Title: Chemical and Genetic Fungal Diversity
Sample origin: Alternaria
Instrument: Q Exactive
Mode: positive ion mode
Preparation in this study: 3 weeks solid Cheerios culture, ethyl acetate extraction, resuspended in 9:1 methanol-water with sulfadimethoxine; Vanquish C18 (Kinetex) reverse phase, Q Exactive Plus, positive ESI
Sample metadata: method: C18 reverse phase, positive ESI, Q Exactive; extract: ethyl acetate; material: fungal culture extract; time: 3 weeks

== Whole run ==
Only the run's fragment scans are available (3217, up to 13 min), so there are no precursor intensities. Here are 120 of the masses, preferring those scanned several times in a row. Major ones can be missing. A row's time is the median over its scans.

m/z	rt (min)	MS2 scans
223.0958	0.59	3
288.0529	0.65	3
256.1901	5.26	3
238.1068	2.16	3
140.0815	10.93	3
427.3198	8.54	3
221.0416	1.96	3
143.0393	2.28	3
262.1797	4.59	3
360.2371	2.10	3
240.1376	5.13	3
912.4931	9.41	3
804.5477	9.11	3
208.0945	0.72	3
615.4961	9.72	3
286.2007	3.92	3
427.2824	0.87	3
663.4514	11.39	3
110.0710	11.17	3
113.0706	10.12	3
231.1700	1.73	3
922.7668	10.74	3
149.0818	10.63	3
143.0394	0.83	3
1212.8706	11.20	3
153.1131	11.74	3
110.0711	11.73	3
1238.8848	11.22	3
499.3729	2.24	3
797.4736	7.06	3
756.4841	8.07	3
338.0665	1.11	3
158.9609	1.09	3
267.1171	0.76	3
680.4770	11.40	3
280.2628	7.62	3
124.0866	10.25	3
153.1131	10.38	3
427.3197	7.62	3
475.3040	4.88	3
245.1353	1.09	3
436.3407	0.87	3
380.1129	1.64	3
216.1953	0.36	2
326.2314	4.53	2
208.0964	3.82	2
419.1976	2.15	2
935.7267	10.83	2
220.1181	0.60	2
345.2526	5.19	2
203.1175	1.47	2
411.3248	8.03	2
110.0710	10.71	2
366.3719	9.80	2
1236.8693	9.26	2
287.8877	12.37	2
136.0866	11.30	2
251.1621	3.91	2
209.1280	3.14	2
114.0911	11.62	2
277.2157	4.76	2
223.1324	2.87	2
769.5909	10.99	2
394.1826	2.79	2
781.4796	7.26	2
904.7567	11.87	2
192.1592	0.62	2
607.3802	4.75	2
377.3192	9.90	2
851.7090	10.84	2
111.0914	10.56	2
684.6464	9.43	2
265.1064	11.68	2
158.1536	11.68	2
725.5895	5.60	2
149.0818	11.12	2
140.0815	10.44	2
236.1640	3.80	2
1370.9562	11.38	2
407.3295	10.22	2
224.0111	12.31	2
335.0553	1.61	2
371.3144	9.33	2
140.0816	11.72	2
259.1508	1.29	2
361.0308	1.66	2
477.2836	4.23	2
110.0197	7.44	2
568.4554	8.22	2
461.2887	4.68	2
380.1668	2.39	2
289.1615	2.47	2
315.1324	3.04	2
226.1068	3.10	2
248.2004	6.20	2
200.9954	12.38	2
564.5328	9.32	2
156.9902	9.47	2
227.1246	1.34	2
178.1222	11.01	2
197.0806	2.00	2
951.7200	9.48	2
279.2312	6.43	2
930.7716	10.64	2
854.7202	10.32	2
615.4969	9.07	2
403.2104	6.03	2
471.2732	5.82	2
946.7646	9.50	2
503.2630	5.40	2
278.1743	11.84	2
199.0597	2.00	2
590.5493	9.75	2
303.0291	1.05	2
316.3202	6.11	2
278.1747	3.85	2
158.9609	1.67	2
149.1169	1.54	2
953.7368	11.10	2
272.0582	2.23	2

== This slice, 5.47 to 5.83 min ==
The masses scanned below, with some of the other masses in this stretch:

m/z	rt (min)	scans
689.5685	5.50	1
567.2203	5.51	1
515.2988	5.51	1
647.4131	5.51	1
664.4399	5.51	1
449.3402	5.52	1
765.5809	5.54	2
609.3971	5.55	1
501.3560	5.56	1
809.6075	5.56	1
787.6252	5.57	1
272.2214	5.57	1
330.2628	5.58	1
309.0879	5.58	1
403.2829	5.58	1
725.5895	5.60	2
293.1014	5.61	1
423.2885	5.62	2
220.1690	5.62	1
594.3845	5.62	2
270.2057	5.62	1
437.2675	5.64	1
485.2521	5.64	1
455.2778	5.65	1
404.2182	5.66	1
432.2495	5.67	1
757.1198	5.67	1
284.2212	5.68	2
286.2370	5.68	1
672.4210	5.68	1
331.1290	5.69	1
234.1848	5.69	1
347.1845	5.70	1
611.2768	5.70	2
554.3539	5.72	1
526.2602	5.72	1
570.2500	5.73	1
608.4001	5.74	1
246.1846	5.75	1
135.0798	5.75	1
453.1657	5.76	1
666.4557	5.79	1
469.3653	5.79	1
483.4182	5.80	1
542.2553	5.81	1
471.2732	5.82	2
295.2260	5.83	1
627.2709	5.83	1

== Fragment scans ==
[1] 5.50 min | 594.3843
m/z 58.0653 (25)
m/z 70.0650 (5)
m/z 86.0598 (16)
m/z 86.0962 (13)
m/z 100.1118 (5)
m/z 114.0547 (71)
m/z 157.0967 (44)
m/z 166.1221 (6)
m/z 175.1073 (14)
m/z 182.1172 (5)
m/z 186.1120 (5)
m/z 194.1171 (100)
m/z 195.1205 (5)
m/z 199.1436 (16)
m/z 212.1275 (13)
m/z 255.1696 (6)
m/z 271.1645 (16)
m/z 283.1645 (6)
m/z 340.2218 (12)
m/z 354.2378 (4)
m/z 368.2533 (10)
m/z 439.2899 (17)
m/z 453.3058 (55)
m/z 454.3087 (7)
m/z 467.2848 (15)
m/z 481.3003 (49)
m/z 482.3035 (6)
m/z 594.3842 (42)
Ion C30H52N5O7+, likely [M+H]+ of C30H51N5O7; structure open. Likely class: Peptidomimetics.
Assigned peaks:
  594.3842 = precursor
  481.3003 = C24H41N4O6+
  467.2848 = C23H39N4O6+
  453.3058 = C23H41N4O5+
  439.2899 = C22H39N4O5+
  368.2533 = C19H34N3O4+
  354.2378 = C18H32N3O4+
  340.2218 = C17H30N3O4+
  283.1645 = C14H23N2O4+
  271.1645 = C13H23N2O4+
  255.1696 = C13H23N2O3+
  212.1275 = C11H18NO3+
  199.1436 = C10H19N2O2+
  194.1171 = C11H16NO2+
  186.1120 = C9H16NO3+
  182.1172 = C10H16NO2+
  175.1073 = C7H15N2O3+
  166.1221 = C10H16NO+
  157.0967 = C7H13N2O2+
  114.0547 = C5H8NO2+
  100.1118 = C6H14N+
  86.0962 = C5H12N+
  86.0598 = C4H8NO+
  70.0650 = C4H8N+
  58.0653 = C3H8N+

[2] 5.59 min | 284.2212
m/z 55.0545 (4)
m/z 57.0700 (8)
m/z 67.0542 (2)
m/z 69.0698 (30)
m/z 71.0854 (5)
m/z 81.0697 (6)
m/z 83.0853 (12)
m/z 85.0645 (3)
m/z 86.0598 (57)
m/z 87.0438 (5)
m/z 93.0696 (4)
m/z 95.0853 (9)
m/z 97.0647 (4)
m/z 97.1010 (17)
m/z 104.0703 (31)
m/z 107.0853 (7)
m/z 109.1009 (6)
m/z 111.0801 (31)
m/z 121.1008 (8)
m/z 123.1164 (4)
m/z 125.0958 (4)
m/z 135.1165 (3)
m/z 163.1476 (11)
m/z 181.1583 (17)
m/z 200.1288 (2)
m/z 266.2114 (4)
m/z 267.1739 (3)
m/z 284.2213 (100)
Ion formula C16H30NO3+; adduct and structure open.
Assigned peaks:
  284.2213 = precursor
  266.2114 = C16H28NO2+ (H2O lost)
  181.1583 = C12H21O+
  163.1476 = C12H19+
  135.1165 = C10H15+
  125.0958 = C8H13O+
  123.1164 = C9H15+
  111.0801 = C7H11O+
  109.1009 = C8H13+
  107.0853 = C8H11+
  104.0703 = C4H10NO2+
  97.1010 = C7H13+
  97.0647 = C6H9O+
  95.0853 = C7H11+
  93.0696 = C7H9+
  87.0438 = C4H7O2+
  86.0598 = C4H8NO+
  85.0645 = C5H9O+
  83.0853 = C6H11+
  81.0697 = C6H9+
  71.0854 = C5H11+
  69.0698 = C5H9+
  67.0542 = C5H7+
  57.0700 = C4H9+
  55.0545 = C4H7+

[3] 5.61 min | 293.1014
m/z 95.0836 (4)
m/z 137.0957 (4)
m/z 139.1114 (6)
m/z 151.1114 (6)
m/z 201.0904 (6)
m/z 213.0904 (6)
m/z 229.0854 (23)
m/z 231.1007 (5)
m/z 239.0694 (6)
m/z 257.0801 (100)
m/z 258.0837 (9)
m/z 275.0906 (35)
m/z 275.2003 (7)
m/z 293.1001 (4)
Tentative: Altenuene (C15H16O6, [M+H]+), COc1cc(O)c2c(c1)C1=CC(O)C(O)CC1(C)OC2=O, or a close isomer.
Assigned peaks:
  293.1001 = precursor
  275.0906 = C15H15O5+ (H2O lost)
  257.0801 = C15H13O4+ (2 H2O lost)
  239.0694 = C15H11O3+ (3 H2O lost)
  231.1007 = C14H15O3+ (CH2O3 lost)
  229.0854 = C14H13O3+ (CH2O2 + H2O lost)
  213.0904 = C14H13O2+ (CH4O4 lost)
  201.0904 = C13H13O2+ (C2H4O4 lost)

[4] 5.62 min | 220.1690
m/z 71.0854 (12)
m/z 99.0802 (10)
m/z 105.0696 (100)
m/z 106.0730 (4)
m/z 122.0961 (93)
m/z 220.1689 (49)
Ion C14H22NO+, likely [M+H]+ of C14H21NO; structure open. Likely class: Fatty Acyls.
Chance of each structure for C14H21NO [M+H]+:
  Phenylethylamide 219.2, CCCCCC(=O)NCCc1ccccc1 (13%)
  something else (87%)
Assigned peaks:
  220.1689 = precursor
  122.0961 = C8H12N+ (C6H10O lost)
  105.0696 = C8H9+
  99.0802 = C6H11O+
  71.0854 = C5H11+

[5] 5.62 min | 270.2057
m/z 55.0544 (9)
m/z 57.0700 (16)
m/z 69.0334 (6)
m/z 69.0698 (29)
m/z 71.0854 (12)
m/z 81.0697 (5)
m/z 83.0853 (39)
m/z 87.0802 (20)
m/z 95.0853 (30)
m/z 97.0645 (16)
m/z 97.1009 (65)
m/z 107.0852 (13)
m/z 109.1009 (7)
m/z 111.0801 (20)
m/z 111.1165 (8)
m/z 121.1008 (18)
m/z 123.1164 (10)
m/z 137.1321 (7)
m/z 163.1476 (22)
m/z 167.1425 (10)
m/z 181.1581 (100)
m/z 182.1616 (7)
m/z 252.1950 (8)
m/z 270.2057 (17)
Ion formula C15H28NO3+; adduct and structure open.
Assigned peaks:
  270.2057 = precursor
  252.1950 = C15H26NO2+ (H2O lost)
  181.1581 = C12H21O+ (C3H7NO2 lost)
  167.1425 = C11H19O+
  163.1476 = C12H19+
  137.1321 = C10H17+
  123.1164 = C9H15+
  111.1165 = C8H15+
  111.0801 = C7H11O+
  109.1009 = C8H13+
  107.0852 = C8H11+
  97.1009 = C7H13+
  97.0645 = C6H9O+
  95.0853 = C7H11+
  87.0802 = C5H11O+
  83.0853 = C6H11+
  81.0697 = C6H9+
  71.0854 = C5H11+
  69.0698 = C5H9+
  69.0334 = C4H5O+
  57.0700 = C4H9+
  55.0544 = C4H7+

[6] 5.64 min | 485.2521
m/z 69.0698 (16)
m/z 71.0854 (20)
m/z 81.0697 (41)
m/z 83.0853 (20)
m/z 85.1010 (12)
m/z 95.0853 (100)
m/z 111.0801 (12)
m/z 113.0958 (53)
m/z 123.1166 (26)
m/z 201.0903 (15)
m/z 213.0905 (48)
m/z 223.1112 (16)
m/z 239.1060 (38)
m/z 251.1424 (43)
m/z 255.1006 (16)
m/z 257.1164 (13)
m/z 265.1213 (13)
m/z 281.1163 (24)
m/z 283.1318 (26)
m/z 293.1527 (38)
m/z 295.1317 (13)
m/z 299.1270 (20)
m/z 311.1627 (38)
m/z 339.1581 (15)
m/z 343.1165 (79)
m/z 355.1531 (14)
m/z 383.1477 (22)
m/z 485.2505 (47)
Best ion formula, uncertain: C28H37O7+.
Assigned peaks:
  485.2505 = precursor
  383.1477 = C22H23O6+
  355.1531 = C21H23O5+
  343.1165 = C19H19O6+
  339.1581 = C21H23O4+
  311.1627 = C20H23O3+
  299.1270 = C18H19O4+
  295.1317 = C19H19O3+
  293.1527 = C20H21O2+
  283.1318 = C18H19O3+
  281.1163 = C18H17O3+
  265.1213 = C18H17O2+
  257.1164 = C16H17O3+
  255.1006 = C16H15O3+
  251.1424 = C18H19O+
  239.1060 = C16H15O2+
  223.1112 = C16H15O+
  213.0905 = C14H13O2+
  201.0903 = C13H13O2+
  123.1166 = C9H15+
  113.0958 = C7H13O+
  111.0801 = C7H11O+
  95.0853 = C7H11+
  85.1010 = C6H13+
  83.0853 = C6H11+
  81.0697 = C6H9+
  71.0854 = C5H11+
  69.0698 = C5H9+

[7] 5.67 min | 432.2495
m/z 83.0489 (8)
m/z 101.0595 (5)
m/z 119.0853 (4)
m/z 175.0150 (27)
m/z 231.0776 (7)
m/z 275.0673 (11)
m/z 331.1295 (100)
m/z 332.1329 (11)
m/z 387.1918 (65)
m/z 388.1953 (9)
Precursor loses C2H7N to 387.1918. By mass alone: 83.0489 C5H7O+. Tentative formulas, best first: C21H39NO6P+ 0.44. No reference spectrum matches.

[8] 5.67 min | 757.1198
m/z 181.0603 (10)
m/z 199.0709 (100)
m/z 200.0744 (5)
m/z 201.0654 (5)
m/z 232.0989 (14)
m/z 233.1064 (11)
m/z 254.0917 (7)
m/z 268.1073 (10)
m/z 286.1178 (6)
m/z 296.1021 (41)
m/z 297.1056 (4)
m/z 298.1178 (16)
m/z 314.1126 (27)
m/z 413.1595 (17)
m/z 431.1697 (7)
Level 2: Verticillin D | C32H32N6O8S4 | [M+H]+ | C1(=O)N2C3Nc4ccccc4C3(C34c5ccccc5NC3N3C(=O)C5(C(C)O)SSC3(C(=O)N5C)C4O)C(O)C23SSC1(C(C)O)N(C)C3=O

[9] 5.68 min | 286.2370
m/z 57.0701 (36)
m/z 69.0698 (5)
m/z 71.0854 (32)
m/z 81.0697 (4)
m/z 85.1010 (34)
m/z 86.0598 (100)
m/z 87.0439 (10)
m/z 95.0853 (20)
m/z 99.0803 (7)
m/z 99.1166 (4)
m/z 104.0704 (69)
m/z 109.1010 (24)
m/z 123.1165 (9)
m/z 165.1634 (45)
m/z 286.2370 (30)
Ion formula C16H32NO3+; adduct and structure open.
Assigned peaks:
  286.2370 = precursor
  165.1634 = C12H21+
  123.1165 = C9H15+
  109.1010 = C8H13+
  104.0704 = C4H10NO2+
  99.1166 = C7H15+
  99.0803 = C6H11O+
  95.0853 = C7H11+
  87.0439 = C4H7O2+
  86.0598 = C4H8NO+
  85.1010 = C6H13+
  81.0697 = C6H9+
  71.0854 = C5H11+
  69.0698 = C5H9+
  57.0701 = C4H9+

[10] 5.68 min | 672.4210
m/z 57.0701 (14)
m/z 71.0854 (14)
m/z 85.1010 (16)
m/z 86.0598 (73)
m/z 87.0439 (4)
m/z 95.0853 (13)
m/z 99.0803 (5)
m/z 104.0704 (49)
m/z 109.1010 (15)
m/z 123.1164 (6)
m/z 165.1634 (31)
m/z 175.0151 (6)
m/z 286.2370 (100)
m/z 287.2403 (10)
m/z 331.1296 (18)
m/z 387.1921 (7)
By mass alone: 165.1634 C12H21+, 123.1164 C9H15+, 109.1010 C8H13+, 104.0704 C4H10NO2+, 95.0853 C7H11+, 86.0598 C4H8NO+, 85.1010 C6H13+, 71.0854 C5H11+, 57.0701 C4H9+. Tentative formulas, best first: C35H63NO9P+ 0.50. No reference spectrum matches.

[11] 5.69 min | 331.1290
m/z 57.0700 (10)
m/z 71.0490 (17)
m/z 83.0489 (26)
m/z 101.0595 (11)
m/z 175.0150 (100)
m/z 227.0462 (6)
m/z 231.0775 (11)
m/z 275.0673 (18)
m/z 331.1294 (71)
Precursor loses C4H8 to 275.0673. By mass alone: 101.0595 C5H9O2+, 83.0489 C5H7O+, 71.0490 C4H7O+, 57.0700 C4H9+. Tentative formulas, best first: C15H24O6P+ 0.26. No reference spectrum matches.

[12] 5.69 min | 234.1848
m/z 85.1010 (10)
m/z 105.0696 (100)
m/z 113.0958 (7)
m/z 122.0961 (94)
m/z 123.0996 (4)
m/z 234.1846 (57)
Ion C15H24NO+, likely [M+H]+ of C15H23NO; structure open. Likely class: Fatty Acyls.
Chance of each structure for C15H23NO [M+H]+:
  N-(2-phenylethyl)heptanamide, CCCCCCC(=O)NCCc1ccccc1 (in silico) (10%)
  something else (90%)
Assigned peaks:
  234.1846 = precursor
  122.0961 = C8H12N+
  113.0958 = C7H13O+
  105.0696 = C8H9+
  85.1010 = C6H13+

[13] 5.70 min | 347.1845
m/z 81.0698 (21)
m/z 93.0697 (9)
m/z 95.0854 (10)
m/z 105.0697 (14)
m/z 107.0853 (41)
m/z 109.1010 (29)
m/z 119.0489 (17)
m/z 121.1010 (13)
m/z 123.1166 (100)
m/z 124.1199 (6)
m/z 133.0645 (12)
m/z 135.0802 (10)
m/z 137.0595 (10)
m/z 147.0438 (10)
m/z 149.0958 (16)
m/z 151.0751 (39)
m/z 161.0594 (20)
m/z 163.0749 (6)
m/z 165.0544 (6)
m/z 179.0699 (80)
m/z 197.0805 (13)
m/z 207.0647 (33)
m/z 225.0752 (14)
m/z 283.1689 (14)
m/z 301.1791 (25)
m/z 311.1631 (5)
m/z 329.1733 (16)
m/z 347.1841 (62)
Ion formula C20H27O5+; adduct and structure open.
Assigned peaks:
  347.1841 = precursor
  329.1733 = C20H25O4+ (H2O lost)
  311.1631 = C20H23O3+ (2 H2O lost)
  301.1791 = C19H25O3+ (CH2O2 lost)
  283.1689 = C19H23O2+ (CH2O2 + H2O lost)
  225.0752 = C11H13O5+
  207.0647 = C11H11O4+
  197.0805 = C10H13O4+
  179.0699 = C10H11O3+
  165.0544 = C9H9O3+
  163.0749 = C10H11O2+
  161.0594 = C10H9O2+
  151.0751 = C9H11O2+
  149.0958 = C10H13O+
  147.0438 = C9H7O2+
  137.0595 = C8H9O2+
  135.0802 = C9H11O+
  133.0645 = C9H9O+
  123.1166 = C9H15+
  119.0489 = C8H7O+
  109.1010 = C8H13+
  107.0853 = C8H11+
  105.0697 = C8H9+
  95.0854 = C7H11+
  93.0697 = C7H9+
  81.0698 = C6H9+

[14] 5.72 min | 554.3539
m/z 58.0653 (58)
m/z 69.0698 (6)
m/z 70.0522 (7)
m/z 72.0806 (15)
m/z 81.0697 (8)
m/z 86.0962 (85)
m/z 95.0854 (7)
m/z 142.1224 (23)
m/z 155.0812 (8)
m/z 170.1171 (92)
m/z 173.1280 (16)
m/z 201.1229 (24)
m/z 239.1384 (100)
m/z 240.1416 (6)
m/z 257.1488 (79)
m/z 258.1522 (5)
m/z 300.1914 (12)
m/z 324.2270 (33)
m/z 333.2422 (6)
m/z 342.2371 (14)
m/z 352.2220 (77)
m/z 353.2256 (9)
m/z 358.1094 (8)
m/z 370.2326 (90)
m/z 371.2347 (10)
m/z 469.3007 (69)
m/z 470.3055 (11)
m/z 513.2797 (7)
By mass alone: 173.1280 C8H17N2O2+, 170.1171 C9H16NO2+, 155.0812 C7H11N2O2+, 142.1224 C8H16NO+, 95.0854 C7H11+, 86.0962 C5H12N+, 81.0697 C6H9+, 72.0806 C4H10N+, 69.0698 C5H9+, 58.0653 C3H8N+. Tentative formulas, best first: C27H48N5O7+ 0.35. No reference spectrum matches.

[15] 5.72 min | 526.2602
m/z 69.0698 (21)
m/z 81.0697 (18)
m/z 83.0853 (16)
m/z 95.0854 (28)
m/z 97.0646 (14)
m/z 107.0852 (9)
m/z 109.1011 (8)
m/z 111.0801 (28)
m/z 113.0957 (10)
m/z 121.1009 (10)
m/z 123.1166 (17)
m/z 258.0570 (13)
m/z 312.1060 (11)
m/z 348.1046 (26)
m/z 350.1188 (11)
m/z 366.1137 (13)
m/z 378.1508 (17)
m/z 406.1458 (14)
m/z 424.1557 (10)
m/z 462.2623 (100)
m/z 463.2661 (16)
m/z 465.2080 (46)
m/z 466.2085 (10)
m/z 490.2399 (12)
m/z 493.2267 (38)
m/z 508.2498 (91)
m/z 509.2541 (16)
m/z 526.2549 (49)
Precursor loses H2O to 508.2498, 2 H2O to 490.2399. By mass alone: 123.1166 C9H15+, 113.0957 C7H13O+, 111.0801 C7H11O+, 109.1011 C8H13+, 107.0852 C8H11+, 97.0646 C6H9O+, 95.0854 C7H11+, 83.0853 C6H11+, 81.0697 C6H9+, 69.0698 C5H9+. Tentative formulas, best first: C30H40NO5S+ 0.29. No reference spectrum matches.

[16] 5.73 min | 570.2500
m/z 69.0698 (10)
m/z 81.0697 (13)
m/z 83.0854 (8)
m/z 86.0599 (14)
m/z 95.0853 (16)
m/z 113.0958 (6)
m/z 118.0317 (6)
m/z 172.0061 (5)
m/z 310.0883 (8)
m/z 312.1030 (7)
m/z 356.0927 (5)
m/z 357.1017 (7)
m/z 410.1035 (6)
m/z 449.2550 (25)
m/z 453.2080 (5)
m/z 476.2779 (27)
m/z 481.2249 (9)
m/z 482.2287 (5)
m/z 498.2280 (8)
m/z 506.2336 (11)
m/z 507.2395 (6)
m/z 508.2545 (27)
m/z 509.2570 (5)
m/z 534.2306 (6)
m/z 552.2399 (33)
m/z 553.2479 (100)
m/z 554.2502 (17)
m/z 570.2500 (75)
Precursor loses H2O to 552.2399, CH2O2 + H2O to 506.2336. By mass alone: 113.0958 C7H13O+, 95.0853 C7H11+, 86.0599 C4H8NO+, 83.0854 C6H11+, 81.0697 C6H9+, 69.0698 C5H9+. No confident formula. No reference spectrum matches.

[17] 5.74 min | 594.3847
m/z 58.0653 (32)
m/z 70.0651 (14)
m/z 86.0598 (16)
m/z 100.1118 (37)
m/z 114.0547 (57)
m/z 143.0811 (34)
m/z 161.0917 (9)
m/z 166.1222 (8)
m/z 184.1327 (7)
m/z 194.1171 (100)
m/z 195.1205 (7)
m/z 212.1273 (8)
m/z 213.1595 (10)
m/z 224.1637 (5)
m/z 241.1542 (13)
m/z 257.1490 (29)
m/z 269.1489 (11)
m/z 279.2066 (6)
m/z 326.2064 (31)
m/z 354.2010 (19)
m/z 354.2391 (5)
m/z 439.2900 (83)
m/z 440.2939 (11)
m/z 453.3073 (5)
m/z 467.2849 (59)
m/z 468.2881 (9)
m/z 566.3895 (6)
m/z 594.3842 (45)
Ion C30H52N5O7+, likely [M+H]+ of C30H51N5O7; structure open. Likely class: Peptidomimetics.
Assigned peaks:
  594.3842 = precursor
  566.3895 = C29H52N5O6+ (CO lost)
  467.2849 = C23H39N4O6+
  439.2900 = C22H39N4O5+
  354.2010 = C17H28N3O5+
  326.2064 = C16H28N3O4+
  279.2066 = C16H27N2O2+
  269.1489 = C13H21N2O4+
  257.1490 = C12H21N2O4+
  241.1542 = C12H21N2O3+
  224.1637 = C13H22NO2+
  213.1595 = C11H21N2O2+
  212.1273 = C11H18NO3+
  194.1171 = C11H16NO2+
  184.1327 = C10H18NO2+
  166.1222 = C10H16NO+
  161.0917 = C6H13N2O3+
  143.0811 = C6H11N2O2+
  114.0547 = C5H8NO2+
  100.1118 = C6H14N+
  86.0598 = C4H8NO+
  70.0651 = C4H8N+
  58.0653 = C3H8N+

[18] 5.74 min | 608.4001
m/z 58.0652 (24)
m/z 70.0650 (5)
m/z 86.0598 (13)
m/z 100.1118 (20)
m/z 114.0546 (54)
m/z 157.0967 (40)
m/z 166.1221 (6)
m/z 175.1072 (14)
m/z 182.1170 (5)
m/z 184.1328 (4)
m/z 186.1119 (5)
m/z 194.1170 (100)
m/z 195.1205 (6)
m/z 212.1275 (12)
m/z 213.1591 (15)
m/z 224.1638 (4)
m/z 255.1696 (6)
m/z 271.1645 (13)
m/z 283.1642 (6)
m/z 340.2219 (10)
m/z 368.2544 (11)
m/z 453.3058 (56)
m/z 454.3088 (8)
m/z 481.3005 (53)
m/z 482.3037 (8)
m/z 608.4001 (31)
Ion C31H54N5O7+, likely [M+H]+ of C31H53N5O7; structure open. Likely class: Peptidomimetics.
Chance of each structure for C31H53N5O7 [M+H]+:
  CCC(C)C1NC(=O)C2CCCN2C(=O)C(C(C)CC)OC(=O)CCNC(=O)C(C)N(C)C(=O)C(C(C)CC)N(C)C1=O (7%)
  CCC(C)C1N=C(O)C2CCCN2C(=O)C(CC(C)C)OC(=O)CCN=C(O)C(C)N(C)C(=O)C(C(C)CC)N(C)C1=O (6%)
  something else (87%)
Assigned peaks:
  608.4001 = precursor
  481.3005 = C24H41N4O6+
  453.3058 = C23H41N4O5+
  368.2544 = C19H34N3O4+
  340.2219 = C17H30N3O4+
  283.1642 = C14H23N2O4+
  271.1645 = C13H23N2O4+
  255.1696 = C13H23N2O3+
  224.1638 = C13H22NO2+
  213.1591 = C11H21N2O2+
  212.1275 = C11H18NO3+
  194.1170 = C11H16NO2+
  186.1119 = C9H16NO3+
  184.1328 = C10H18NO2+
  182.1170 = C10H16NO2+
  175.1072 = C7H15N2O3+
  166.1221 = C10H16NO+
  157.0967 = C7H13N2O2+
  114.0546 = C5H8NO2+
  100.1118 = C6H14N+
  86.0598 = C4H8NO+
  70.0650 = C4H8N+
  58.0652 = C3H8N+

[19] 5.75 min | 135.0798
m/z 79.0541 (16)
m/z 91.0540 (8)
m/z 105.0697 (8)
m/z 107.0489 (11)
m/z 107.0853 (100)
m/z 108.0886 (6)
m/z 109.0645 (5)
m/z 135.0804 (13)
Ion C9H11O+, likely [M+H]+ of C9H10O; structure open. Likely class: Benzene and substituted derivatives.
Chance of each structure for C9H10O [M+H]+:
  3,4-Dimethylbenzaldehyde, Cc1ccc(C=O)cc1C (15%)
  2,4-Dimethylbenzaldehyde, Cc1ccc(C=O)c(C)c1 (7%)
  3,5-Dimethylbenzaldehyde, Cc1cc(C)cc(C=O)c1 (4%)
  something else (74%)
Assigned peaks:
  135.0804 = precursor
  109.0645 = C7H9O+ (C2H2 lost)
  107.0853 = C8H11+ (CO lost)
  107.0489 = C7H7O+ (C2H4 lost)
  105.0697 = C8H9+ (CH2O lost)
  91.0540 = C7H7+ (C2H4O lost)
  79.0541 = C6H7+ (C3H4O lost)

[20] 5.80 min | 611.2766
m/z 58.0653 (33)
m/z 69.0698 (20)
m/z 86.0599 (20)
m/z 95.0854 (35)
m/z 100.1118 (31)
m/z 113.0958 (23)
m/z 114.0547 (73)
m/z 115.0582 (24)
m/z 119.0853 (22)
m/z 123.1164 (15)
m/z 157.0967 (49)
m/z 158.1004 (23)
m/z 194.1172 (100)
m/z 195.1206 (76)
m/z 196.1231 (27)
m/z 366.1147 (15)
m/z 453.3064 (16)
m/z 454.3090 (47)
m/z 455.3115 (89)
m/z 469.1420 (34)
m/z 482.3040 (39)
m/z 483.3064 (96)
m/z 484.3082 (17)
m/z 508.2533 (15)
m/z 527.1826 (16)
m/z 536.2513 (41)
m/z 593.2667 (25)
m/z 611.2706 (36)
Precursor loses H2O to 593.2667. By mass alone: 157.0967 C7H13N2O2+, 123.1164 C9H15+, 119.0853 C9H11+, 114.0547 C5H8NO2+, 113.0958 C7H13O+, 100.1118 C6H14N+, 95.0854 C7H11+, 86.0599 C4H8NO+, 69.0698 C5H9+, 58.0653 C3H8N+. No confident formula. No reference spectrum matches.

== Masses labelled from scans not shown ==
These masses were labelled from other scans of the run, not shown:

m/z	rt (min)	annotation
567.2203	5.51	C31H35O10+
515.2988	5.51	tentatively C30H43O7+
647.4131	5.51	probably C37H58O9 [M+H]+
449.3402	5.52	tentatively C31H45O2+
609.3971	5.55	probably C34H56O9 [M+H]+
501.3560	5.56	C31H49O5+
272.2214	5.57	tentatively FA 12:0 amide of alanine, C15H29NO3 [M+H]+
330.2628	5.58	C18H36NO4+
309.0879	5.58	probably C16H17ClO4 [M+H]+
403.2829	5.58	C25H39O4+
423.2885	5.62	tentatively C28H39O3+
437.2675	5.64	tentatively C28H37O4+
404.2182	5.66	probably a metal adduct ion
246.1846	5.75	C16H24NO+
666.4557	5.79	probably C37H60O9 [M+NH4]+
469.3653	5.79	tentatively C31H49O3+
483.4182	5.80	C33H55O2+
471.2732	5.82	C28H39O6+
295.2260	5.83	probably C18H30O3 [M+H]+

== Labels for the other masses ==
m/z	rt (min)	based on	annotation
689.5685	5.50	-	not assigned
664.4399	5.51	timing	probably [M+NH4]+ of the molecule that gives 647.4131 (C37H58O9)
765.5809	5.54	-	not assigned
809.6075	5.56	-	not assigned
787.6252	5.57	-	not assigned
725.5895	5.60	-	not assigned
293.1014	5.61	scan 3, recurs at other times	tentatively Altenuene or an isomer, C15H16O6 [M+H]+ (perhaps background, or a peak's tail)
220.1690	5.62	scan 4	probably C14H21NO [M+H]+
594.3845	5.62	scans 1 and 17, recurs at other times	probably C30H51N5O7 [M+H]+ (perhaps background, or a peak's tail)
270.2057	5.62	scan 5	C15H28NO3+
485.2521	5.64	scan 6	tentatively C28H37O7+
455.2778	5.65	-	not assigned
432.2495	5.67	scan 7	not assigned
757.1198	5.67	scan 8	putatively Verticillin D, C32H32N6O8S4 [M+H]+
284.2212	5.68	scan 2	C16H30NO3+
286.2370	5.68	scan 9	C16H32NO3+
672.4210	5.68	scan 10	not assigned
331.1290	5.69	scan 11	not assigned
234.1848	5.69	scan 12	probably C15H23NO [M+H]+
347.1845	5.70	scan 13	C20H27O5+
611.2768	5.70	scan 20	not assigned
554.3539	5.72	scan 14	not assigned
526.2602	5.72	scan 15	not assigned
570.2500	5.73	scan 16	not assigned
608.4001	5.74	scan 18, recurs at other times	probably C31H53N5O7 [M+H]+ (perhaps background, or a peak's tail)
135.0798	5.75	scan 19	probably C9H10O [M+H]+
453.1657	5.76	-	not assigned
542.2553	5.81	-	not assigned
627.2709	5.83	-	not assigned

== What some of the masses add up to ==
- At 5.51 min, 2 masses probably come from one molecule, C37H58O9: 647.4131 [M+H]+ and 664.4399 [M+NH4]+.